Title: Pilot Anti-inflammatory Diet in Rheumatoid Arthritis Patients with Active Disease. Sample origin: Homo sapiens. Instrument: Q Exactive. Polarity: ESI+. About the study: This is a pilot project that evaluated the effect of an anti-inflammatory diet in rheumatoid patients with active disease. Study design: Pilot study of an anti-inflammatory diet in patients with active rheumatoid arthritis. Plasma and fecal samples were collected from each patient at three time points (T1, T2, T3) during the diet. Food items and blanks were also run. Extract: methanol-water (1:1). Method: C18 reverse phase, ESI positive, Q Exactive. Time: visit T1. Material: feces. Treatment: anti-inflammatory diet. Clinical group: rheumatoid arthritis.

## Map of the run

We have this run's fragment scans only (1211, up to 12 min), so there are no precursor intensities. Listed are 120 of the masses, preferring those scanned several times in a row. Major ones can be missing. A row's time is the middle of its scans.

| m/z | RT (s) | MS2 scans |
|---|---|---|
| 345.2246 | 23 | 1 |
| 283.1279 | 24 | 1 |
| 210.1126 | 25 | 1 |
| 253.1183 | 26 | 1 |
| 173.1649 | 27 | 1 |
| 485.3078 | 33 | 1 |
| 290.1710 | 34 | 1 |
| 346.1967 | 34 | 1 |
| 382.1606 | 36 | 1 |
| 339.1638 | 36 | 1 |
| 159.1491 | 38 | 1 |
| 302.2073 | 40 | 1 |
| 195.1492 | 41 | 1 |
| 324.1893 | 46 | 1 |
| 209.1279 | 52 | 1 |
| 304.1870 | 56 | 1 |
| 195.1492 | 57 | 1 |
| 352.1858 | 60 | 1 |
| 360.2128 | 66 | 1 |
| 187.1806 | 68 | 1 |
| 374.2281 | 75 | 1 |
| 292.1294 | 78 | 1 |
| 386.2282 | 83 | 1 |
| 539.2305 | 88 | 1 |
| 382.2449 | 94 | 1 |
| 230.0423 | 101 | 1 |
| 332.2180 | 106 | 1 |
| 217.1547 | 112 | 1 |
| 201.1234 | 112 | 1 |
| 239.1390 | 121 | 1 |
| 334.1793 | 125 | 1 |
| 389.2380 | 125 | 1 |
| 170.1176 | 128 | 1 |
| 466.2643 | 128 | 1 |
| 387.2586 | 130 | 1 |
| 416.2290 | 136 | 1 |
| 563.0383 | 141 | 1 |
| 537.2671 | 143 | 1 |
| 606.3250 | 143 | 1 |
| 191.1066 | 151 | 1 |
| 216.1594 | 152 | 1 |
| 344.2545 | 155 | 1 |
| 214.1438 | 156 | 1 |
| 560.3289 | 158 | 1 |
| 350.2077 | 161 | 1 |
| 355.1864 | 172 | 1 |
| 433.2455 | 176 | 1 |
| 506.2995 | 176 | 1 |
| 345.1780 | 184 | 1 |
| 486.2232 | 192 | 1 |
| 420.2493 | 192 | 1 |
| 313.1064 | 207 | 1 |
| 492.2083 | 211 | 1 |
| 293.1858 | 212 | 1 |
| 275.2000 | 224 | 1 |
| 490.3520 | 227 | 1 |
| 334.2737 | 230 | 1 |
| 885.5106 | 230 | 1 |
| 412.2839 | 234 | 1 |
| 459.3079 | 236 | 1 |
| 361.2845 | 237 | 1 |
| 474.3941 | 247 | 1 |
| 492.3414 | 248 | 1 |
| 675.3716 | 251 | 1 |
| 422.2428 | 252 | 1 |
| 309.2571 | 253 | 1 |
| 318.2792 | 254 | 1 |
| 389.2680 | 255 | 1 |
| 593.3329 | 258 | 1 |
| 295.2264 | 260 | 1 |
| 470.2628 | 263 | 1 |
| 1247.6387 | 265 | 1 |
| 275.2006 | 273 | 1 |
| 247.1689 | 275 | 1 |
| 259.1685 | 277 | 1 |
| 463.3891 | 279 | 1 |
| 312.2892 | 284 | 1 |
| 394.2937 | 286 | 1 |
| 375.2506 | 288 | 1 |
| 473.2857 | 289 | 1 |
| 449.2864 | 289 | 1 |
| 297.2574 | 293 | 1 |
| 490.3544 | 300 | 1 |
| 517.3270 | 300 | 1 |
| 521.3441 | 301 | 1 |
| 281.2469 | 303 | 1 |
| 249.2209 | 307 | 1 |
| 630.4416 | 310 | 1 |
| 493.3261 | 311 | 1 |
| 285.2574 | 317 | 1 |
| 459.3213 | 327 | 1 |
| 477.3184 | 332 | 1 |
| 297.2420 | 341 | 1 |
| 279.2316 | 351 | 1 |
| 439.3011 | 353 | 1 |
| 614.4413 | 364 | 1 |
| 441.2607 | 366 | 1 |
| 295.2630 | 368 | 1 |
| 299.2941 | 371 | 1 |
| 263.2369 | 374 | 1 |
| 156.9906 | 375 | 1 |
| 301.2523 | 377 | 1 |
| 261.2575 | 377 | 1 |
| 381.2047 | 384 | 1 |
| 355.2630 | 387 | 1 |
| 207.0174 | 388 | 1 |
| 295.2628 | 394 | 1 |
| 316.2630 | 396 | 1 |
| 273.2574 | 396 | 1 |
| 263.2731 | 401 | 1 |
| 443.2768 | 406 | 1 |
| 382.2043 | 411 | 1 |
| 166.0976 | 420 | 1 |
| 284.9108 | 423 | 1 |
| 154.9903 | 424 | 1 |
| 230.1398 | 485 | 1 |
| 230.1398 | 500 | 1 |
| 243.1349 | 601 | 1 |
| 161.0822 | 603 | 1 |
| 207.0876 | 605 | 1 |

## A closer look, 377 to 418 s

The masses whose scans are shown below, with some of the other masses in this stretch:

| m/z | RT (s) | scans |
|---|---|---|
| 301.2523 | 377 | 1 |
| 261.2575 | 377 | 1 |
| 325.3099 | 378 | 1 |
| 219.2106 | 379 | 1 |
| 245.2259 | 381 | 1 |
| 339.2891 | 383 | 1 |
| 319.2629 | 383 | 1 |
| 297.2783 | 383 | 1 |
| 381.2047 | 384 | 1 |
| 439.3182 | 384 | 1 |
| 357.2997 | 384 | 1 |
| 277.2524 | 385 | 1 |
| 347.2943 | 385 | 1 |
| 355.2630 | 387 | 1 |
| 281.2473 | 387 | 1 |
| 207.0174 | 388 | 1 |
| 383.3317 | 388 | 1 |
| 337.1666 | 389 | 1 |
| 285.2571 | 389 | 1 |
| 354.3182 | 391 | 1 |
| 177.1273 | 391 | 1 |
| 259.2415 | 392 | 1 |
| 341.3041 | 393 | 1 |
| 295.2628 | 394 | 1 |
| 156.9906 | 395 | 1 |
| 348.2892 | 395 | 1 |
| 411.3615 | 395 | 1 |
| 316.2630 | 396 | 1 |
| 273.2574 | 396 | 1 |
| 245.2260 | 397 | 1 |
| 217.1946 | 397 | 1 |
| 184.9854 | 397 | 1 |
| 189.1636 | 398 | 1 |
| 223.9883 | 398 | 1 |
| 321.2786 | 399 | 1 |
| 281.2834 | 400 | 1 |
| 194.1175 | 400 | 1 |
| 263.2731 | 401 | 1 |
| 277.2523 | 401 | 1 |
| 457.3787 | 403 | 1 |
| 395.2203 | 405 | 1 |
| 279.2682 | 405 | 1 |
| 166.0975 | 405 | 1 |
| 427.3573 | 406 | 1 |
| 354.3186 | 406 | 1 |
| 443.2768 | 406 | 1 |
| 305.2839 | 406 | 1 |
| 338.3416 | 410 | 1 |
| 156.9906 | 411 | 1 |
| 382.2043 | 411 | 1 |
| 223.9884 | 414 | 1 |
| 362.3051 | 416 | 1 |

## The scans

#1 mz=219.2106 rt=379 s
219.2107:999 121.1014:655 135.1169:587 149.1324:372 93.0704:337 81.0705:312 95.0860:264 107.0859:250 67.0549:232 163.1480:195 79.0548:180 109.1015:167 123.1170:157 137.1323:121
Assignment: Composition C16H27+; not identified further.
Peak assignments: 219.2107: precursor; 163.1480: C12H19+ loss of C4H8; 149.1324: C11H17+ loss of C5H10; 137.1323: C10H17+ loss of C6H10; 135.1169: C10H15+ loss of C6H12; 123.1170: C9H15+ loss of C7H12; 121.1014: C9H13+ loss of C7H14; 109.1015: C8H13+; 107.0859: C8H11+; 95.0860: C7H11+; 93.0704: C7H9+; 81.0705: C6H9+; 79.0548: C6H7+; 67.0549: C5H7+

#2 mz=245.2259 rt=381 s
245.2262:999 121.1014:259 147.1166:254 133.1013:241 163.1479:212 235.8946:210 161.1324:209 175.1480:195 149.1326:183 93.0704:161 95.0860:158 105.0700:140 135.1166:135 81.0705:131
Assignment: Composition C18H29+; not identified further.
Peak assignments: 245.2262: precursor; 175.1480: C13H19+ loss of C5H10; 163.1479: C12H19+ loss of C6H10; 161.1324: C12H17+ loss of C6H12; 149.1326: C11H17+ loss of C7H12; 147.1166: C11H15+ loss of C7H14; 135.1166: C10H15+; 133.1013: C10H13+; 121.1014: C9H13+; 105.0700: C8H9+; 95.0860: C7H11+; 93.0704: C7H9+; 81.0705: C6H9+

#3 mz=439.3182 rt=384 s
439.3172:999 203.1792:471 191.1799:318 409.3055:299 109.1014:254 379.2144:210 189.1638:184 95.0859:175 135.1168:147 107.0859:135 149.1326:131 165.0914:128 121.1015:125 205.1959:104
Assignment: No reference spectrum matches. No formula scored well. By mass alone: 149.1326 C11H17+, 135.1168 C10H15+, 121.1015 C9H13+, 109.1014 C8H13+, 107.0859 C8H11+, 95.0859 C7H11+.

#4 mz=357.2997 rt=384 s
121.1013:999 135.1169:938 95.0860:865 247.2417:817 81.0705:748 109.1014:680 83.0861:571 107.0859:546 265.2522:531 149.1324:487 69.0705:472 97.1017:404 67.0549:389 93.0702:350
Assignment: MG 18:1, C21H40O4, [M+H]+ (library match).
Peak assignments: 265.2522: C18H33O+ loss of C3H8O3; 247.2417: C18H31+; 149.1324: C11H17+; 135.1169: C10H15+; 121.1013: C9H13+; 109.1014: C8H13+; 107.0859: C8H11+; 97.1017: C7H13+; 95.0860: C7H11+; 93.0702: C7H9+; 83.0861: C6H11+; 81.0705: C6H9+; 69.0705: C5H9+; 67.0549: C5H7+

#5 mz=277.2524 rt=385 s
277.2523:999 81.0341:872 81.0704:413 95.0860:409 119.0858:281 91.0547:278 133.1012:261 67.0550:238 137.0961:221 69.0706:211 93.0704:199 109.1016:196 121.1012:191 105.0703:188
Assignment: Composition C19H33O+; not identified further.
Peak assignments: 277.2523: precursor; 137.0961: C9H13O+; 133.1012: C10H13+; 121.1012: C9H13+; 119.0858: C9H11+; 109.1016: C8H13+; 105.0703: C8H9+; 95.0860: C7H11+; 93.0704: C7H9+; 91.0547: C7H7+; 81.0704: C6H9+; 81.0341: C5H5O+; 69.0706: C5H9+; 67.0550: C5H7+

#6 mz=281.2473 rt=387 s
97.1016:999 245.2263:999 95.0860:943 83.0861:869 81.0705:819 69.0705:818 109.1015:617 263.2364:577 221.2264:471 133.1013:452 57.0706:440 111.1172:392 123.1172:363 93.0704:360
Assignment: Composition C18H33O2+; not identified further.
Peak assignments: 263.2364: C18H31O+ loss of H2O; 245.2263: C18H29+ loss of 2 H2O; 221.2264: C16H29+ loss of C2H4O2; 133.1013: C10H13+; 123.1172: C9H15+; 111.1172: C8H15+; 109.1015: C8H13+; 97.1016: C7H13+; 95.0860: C7H11+; 93.0704: C7H9+; 83.0861: C6H11+; 81.0705: C6H9+; 69.0705: C5H9+; 57.0706: C4H9+

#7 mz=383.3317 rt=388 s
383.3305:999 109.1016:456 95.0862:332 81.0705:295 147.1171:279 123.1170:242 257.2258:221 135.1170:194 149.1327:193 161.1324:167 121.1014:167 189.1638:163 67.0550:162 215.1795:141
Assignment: Composition C27H43O+; not identified further. Class: Steroids and steroid derivatives.
Peak assignments: 383.3305: precursor; 257.2258: C19H29+; 215.1795: C16H23+; 189.1638: C14H21+; 161.1324: C12H17+; 149.1327: C11H17+; 147.1171: C11H15+; 135.1170: C10H15+; 123.1170: C9H15+; 121.1014: C9H13+; 109.1016: C8H13+; 95.0862: C7H11+; 81.0705: C6H9+; 67.0550: C5H7+

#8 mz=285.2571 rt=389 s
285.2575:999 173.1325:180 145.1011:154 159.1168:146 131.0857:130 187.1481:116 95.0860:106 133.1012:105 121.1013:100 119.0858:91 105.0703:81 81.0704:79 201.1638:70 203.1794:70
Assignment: Composition C21H33+; not identified further.
Peak assignments: 285.2575: precursor; 203.1794: C15H23+ loss of C6H10; 201.1638: C15H21+ loss of C6H12; 187.1481: C14H19+ loss of C7H14; 173.1325: C13H17+; 159.1168: C12H15+; 145.1011: C11H13+; 133.1012: C10H13+; 131.0857: C10H11+; 121.1013: C9H13+; 119.0858: C9H11+; 105.0703: C8H9+; 95.0860: C7H11+; 81.0704: C6H9+

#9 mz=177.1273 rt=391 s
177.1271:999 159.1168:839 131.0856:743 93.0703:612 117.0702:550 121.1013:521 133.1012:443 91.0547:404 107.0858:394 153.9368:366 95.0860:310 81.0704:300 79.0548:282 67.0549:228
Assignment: Composition C12H17O+; not identified further.
Peak assignments: 177.1271: precursor; 159.1168: C12H15+ loss of H2O; 133.1012: C10H13+ loss of C2H4O; 131.0856: C10H11+ loss of C2H6O; 121.1013: C9H13+ loss of C3H4O; 117.0702: C9H9+ loss of C3H8O; 107.0858: C8H11+ loss of C4H6O; 95.0860: C7H11+ loss of C5H6O; 93.0703: C7H9+ loss of C5H8O; 91.0547: C7H7+ loss of C5H10O; 81.0704: C6H9+ loss of C6H8O; 79.0548: C6H7+ loss of C6H10O; 67.0549: C5H7+

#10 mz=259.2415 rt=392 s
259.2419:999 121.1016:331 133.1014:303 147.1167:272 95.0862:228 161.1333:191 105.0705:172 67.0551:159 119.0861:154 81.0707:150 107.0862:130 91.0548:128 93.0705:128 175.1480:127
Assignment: Composition C19H31+; not identified further.
Peak assignments: 259.2419: precursor; 175.1480: C13H19+ loss of C6H12; 161.1333: C12H17+ loss of C7H14; 147.1167: C11H15+; 133.1014: C10H13+; 121.1016: C9H13+; 119.0861: C9H11+; 107.0862: C8H11+; 105.0705: C8H9+; 95.0862: C7H11+; 93.0705: C7H9+; 91.0548: C7H7+; 81.0707: C6H9+; 67.0551: C5H7+

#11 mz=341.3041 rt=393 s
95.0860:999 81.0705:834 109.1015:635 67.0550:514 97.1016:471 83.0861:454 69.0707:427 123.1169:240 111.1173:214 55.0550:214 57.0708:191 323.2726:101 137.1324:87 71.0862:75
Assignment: Composition C21H41O3+; not identified further.
Peak assignments: 137.1324: C10H17+; 123.1169: C9H15+; 111.1173: C8H15+; 109.1015: C8H13+; 97.1016: C7H13+; 95.0860: C7H11+; 83.0861: C6H11+; 81.0705: C6H9+; 71.0862: C5H11+; 69.0707: C5H9+; 67.0550: C5H7+; 57.0708: C4H9+; 55.0550: C4H7+
Ranked candidates for C21H40O3 [M+H]+: (2-heptadec-8-enyl-1,3-dioxolan-4-yl)methanol, CCCCCCCCC=CCCCCCCCC1OCC(CO)O1: 0.14; none of these: 0.86

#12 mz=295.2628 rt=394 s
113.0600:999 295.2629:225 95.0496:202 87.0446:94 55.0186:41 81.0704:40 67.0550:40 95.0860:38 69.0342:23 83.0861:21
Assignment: Composition C19H35O2+; not identified further.
Peak assignments: 295.2629: precursor; 113.0600: C6H9O2+; 95.0496: C6H7O+; 87.0446: C4H7O2+; 81.0704: C6H9+; 55.0186: C3H3O+

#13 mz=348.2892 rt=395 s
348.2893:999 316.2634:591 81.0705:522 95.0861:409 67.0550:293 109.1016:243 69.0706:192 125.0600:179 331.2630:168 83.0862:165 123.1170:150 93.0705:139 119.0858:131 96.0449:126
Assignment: Composition C22H38NO2+; not identified further.
Peak assignments: 348.2893: precursor; 331.2630: C22H35O2+ loss of NH3; 316.2634: C21H34NO+ loss of CH4O; 125.0600: C7H9O2+; 123.1170: C9H15+; 119.0858: C9H11+; 109.1016: C8H13+; 96.0449: C5H6NO+; 95.0861: C7H11+; 93.0705: C7H9+; 83.0862: C6H11+; 81.0705: C6H9+; 69.0706: C5H9+; 67.0550: C5H7+

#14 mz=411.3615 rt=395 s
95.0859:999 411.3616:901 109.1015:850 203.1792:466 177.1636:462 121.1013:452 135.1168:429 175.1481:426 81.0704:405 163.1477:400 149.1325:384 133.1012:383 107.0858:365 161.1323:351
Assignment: Composition C29H47O+; not identified further. Class: Prenol lipids.
Peak assignments: 411.3616: precursor; 203.1792: C15H23+; 177.1636: C13H21+; 175.1481: C13H19+; 163.1477: C12H19+; 161.1323: C12H17+; 149.1325: C11H17+; 135.1168: C10H15+; 133.1012: C10H13+; 121.1013: C9H13+; 109.1015: C8H13+; 107.0858: C8H11+; 95.0859: C7H11+; 81.0704: C6H9+

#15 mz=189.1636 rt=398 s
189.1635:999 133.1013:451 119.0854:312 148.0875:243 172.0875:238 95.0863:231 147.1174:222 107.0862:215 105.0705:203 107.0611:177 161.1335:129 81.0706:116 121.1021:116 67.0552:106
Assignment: Composition C14H21+; not identified further.
Peak assignments: 189.1635: precursor; 161.1335: C12H17+ loss of C2H4; 147.1174: C11H15+ loss of C3H6; 133.1013: C10H13+ loss of C4H8; 121.1021: C9H13+ loss of C5H8; 119.0854: C9H11+ loss of C5H10; 107.0862: C8H11+ loss of C6H10; 105.0705: C8H9+ loss of C6H12; 95.0863: C7H11+ loss of C7H10; 81.0706: C6H9+; 67.0552: C5H7+

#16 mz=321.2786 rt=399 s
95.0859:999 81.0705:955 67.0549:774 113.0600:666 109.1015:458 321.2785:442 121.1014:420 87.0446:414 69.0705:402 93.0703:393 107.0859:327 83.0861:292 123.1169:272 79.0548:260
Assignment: Composition C21H37O2+; not identified further.
Peak assignments: 321.2785: precursor; 123.1169: C9H15+; 121.1014: C9H13+; 113.0600: C6H9O2+; 109.1015: C8H13+; 107.0859: C8H11+; 95.0859: C7H11+; 93.0703: C7H9+; 87.0446: C4H7O2+; 83.0861: C6H11+; 81.0705: C6H9+; 79.0548: C6H7+; 69.0705: C5H9+; 67.0549: C5H7+

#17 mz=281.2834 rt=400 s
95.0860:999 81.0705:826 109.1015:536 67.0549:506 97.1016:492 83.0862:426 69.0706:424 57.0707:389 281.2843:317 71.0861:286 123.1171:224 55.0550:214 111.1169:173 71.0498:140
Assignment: Composition C19H37O+; not identified further.
Peak assignments: 281.2843: precursor; 123.1171: C9H15+; 111.1169: C8H15+; 109.1015: C8H13+; 97.1016: C7H13+; 95.0860: C7H11+; 83.0862: C6H11+; 81.0705: C6H9+; 71.0861: C5H11+; 71.0498: C4H7O+; 69.0706: C5H9+; 67.0549: C5H7+; 57.0707: C4H9+; 55.0550: C4H7+

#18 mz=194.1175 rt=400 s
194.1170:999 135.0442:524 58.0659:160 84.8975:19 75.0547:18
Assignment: Ion C11H16NO2+, likely [M+H]+ of C11H15NO2; structure open.
Peak assignments: 194.1170: precursor; 135.0442: C8H7O2+ loss of C3H9N; 58.0659: C3H8N+
Ranked candidates for C11H15NO2 [M+H]+: 1,3-Benzodioxolylbutanamine, CCC(N)Cc1ccc2c(c1)OCO2: 0.24; 3-[[ethyl(methyl)amino]methyl]benzoic acid, CCN(C)Cc1cccc(C(=O)O)c1: 0.06; none of these: 0.70

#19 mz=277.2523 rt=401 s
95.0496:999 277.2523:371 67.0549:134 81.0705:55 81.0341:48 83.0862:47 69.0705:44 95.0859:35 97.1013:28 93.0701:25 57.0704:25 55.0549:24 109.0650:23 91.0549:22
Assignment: Composition C19H33O+; not identified further.
Peak assignments: 277.2523: precursor; 95.0496: C6H7O+; 83.0862: C6H11+; 81.0705: C6H9+; 81.0341: C5H5O+; 69.0705: C5H9+; 67.0549: C5H7+
Ranked candidates: 1-(furan-2-yl)pentadecan-1-ol, CCCCCCCCCCCCCCC(O)c1ccco1 as [M+H-H2O]+: 0.08; 2-[(E)-pentadec-1-enyl]furan, CCCCCCCCCCCCCC=Cc1ccco1 as [M+H]+: 0.06; none of these: 0.86

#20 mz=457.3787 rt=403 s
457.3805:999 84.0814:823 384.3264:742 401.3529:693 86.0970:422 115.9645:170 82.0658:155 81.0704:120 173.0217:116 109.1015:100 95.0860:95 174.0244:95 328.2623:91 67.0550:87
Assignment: Ion formula probably C29H49N2O2+.
Peak assignments: 457.3805: precursor; 401.3529: C26H45N2O+ loss of C3H4O; 384.3264: C26H42NO+ loss of C3H7NO; 109.1015: C8H13+; 95.0860: C7H11+; 86.0970: C5H12N+; 84.0814: C5H10N+; 82.0658: C5H8N+; 81.0704: C6H9+; 67.0550: C5H7+

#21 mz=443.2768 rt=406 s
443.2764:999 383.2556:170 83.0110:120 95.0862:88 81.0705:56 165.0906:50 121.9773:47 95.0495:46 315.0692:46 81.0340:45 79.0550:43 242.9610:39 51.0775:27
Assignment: Ion C25H40NaO5+, likely [M+Na]+ of C25H40O5; structure open.
Peak assignments: 443.2764: precursor; 383.2556: C23H36NaO3+ loss of C2H4O2; 165.0906: C10H13O2+; 95.0862: C7H11+; 95.0495: C6H7O+; 83.0110: C2H4NaO2+; 81.0705: C6H9+; 81.0340: C5H5O+; 79.0550: C6H7+
Ranked candidates for C25H40O5 [M+Na]+: UNII-HU5FN3P28K, CC(=O)OC1CCC2(C)C(CCC3C2CCC2(C)C3CCC2(O)C(C)OC(C)=O)C1: 0.13; COC1C=C(C)C2(C)CCC(C)C(C)(CCC(=CCOC(C)=O)COC(C)=O)C2C1: 0.03; CC(=O)OC1CCC2(C)C(CCC3C2CCC2(C)C(C(CO)OC(C)=O)CCC32)C1: 0.03; none of these: 0.81

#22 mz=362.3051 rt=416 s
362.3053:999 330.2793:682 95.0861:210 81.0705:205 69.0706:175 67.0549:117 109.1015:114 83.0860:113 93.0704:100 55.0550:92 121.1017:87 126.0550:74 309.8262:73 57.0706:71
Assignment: Composition C23H40NO2+; not identified further.
Peak assignments: 362.3053: precursor; 330.2793: C22H36NO+ loss of CH4O; 126.0550: C6H8NO2+; 121.1017: C9H13+; 109.1015: C8H13+; 95.0861: C7H11+; 93.0704: C7H9+; 83.0860: C6H11+; 81.0705: C6H9+; 69.0706: C5H9+; 67.0549: C5H7+; 57.0706: C4H9+; 55.0550: C4H7+

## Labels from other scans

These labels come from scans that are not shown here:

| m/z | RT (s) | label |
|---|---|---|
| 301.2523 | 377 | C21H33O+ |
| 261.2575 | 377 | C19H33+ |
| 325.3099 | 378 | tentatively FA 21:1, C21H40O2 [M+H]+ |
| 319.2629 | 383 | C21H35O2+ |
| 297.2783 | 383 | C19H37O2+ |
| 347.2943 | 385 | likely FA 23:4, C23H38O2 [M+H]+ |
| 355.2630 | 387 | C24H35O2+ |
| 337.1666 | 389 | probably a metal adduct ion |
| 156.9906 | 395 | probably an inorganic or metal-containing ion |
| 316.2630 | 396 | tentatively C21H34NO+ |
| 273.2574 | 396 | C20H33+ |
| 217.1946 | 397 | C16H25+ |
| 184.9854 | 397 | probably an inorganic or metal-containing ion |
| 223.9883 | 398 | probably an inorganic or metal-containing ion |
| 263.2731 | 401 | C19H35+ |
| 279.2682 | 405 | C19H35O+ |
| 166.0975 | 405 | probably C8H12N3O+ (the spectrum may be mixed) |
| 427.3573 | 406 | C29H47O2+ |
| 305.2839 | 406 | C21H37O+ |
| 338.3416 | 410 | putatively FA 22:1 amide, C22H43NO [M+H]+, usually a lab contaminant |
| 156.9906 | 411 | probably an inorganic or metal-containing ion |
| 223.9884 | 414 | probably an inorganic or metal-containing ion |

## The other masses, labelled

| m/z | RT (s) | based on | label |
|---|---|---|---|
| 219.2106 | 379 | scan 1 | C16H27+ |
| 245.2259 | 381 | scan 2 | C18H29+ |
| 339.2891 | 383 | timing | probably [M+H-H2O]+ of the molecule that gives 357.2997 (putatively MG 18:1) |
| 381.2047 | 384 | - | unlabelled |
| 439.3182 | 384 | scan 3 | unlabelled |
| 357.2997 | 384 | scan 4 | putatively MG 18:1, C21H40O4 [M+H]+ |
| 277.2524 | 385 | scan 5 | C19H33O+ |
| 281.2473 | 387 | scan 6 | C18H33O2+ |
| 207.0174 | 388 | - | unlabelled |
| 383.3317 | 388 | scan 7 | C27H43O+ |
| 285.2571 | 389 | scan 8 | C21H33+ |
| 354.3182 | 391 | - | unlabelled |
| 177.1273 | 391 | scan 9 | C12H17O+ |
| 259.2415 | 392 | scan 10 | C19H31+ |
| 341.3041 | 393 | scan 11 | C21H41O3+ |
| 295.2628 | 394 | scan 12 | C19H35O2+ |
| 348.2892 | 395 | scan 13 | C22H38NO2+ |
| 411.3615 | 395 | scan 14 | C29H47O+ |
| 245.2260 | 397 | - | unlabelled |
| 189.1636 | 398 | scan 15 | C14H21+ |
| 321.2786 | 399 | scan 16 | C21H37O2+ |
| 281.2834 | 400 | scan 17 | C19H37O+ |
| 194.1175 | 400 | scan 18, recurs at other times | probably C11H15NO2 [M+H]+ (perhaps background, or a peak's tail) |
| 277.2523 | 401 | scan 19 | C19H33O+ |
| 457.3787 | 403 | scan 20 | tentatively C29H49N2O2+ |
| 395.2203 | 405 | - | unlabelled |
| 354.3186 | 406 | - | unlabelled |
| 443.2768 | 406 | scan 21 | probably C25H40O5 [M+Na]+ |
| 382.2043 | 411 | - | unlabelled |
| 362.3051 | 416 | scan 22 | C23H40NO2+ |

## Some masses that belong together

- At 384 s, 2 masses probably come from one molecule, putatively MG 18:1 (C21H40O4): 357.2997 [M+H]+ and 339.2891 [M+H-H2O]+.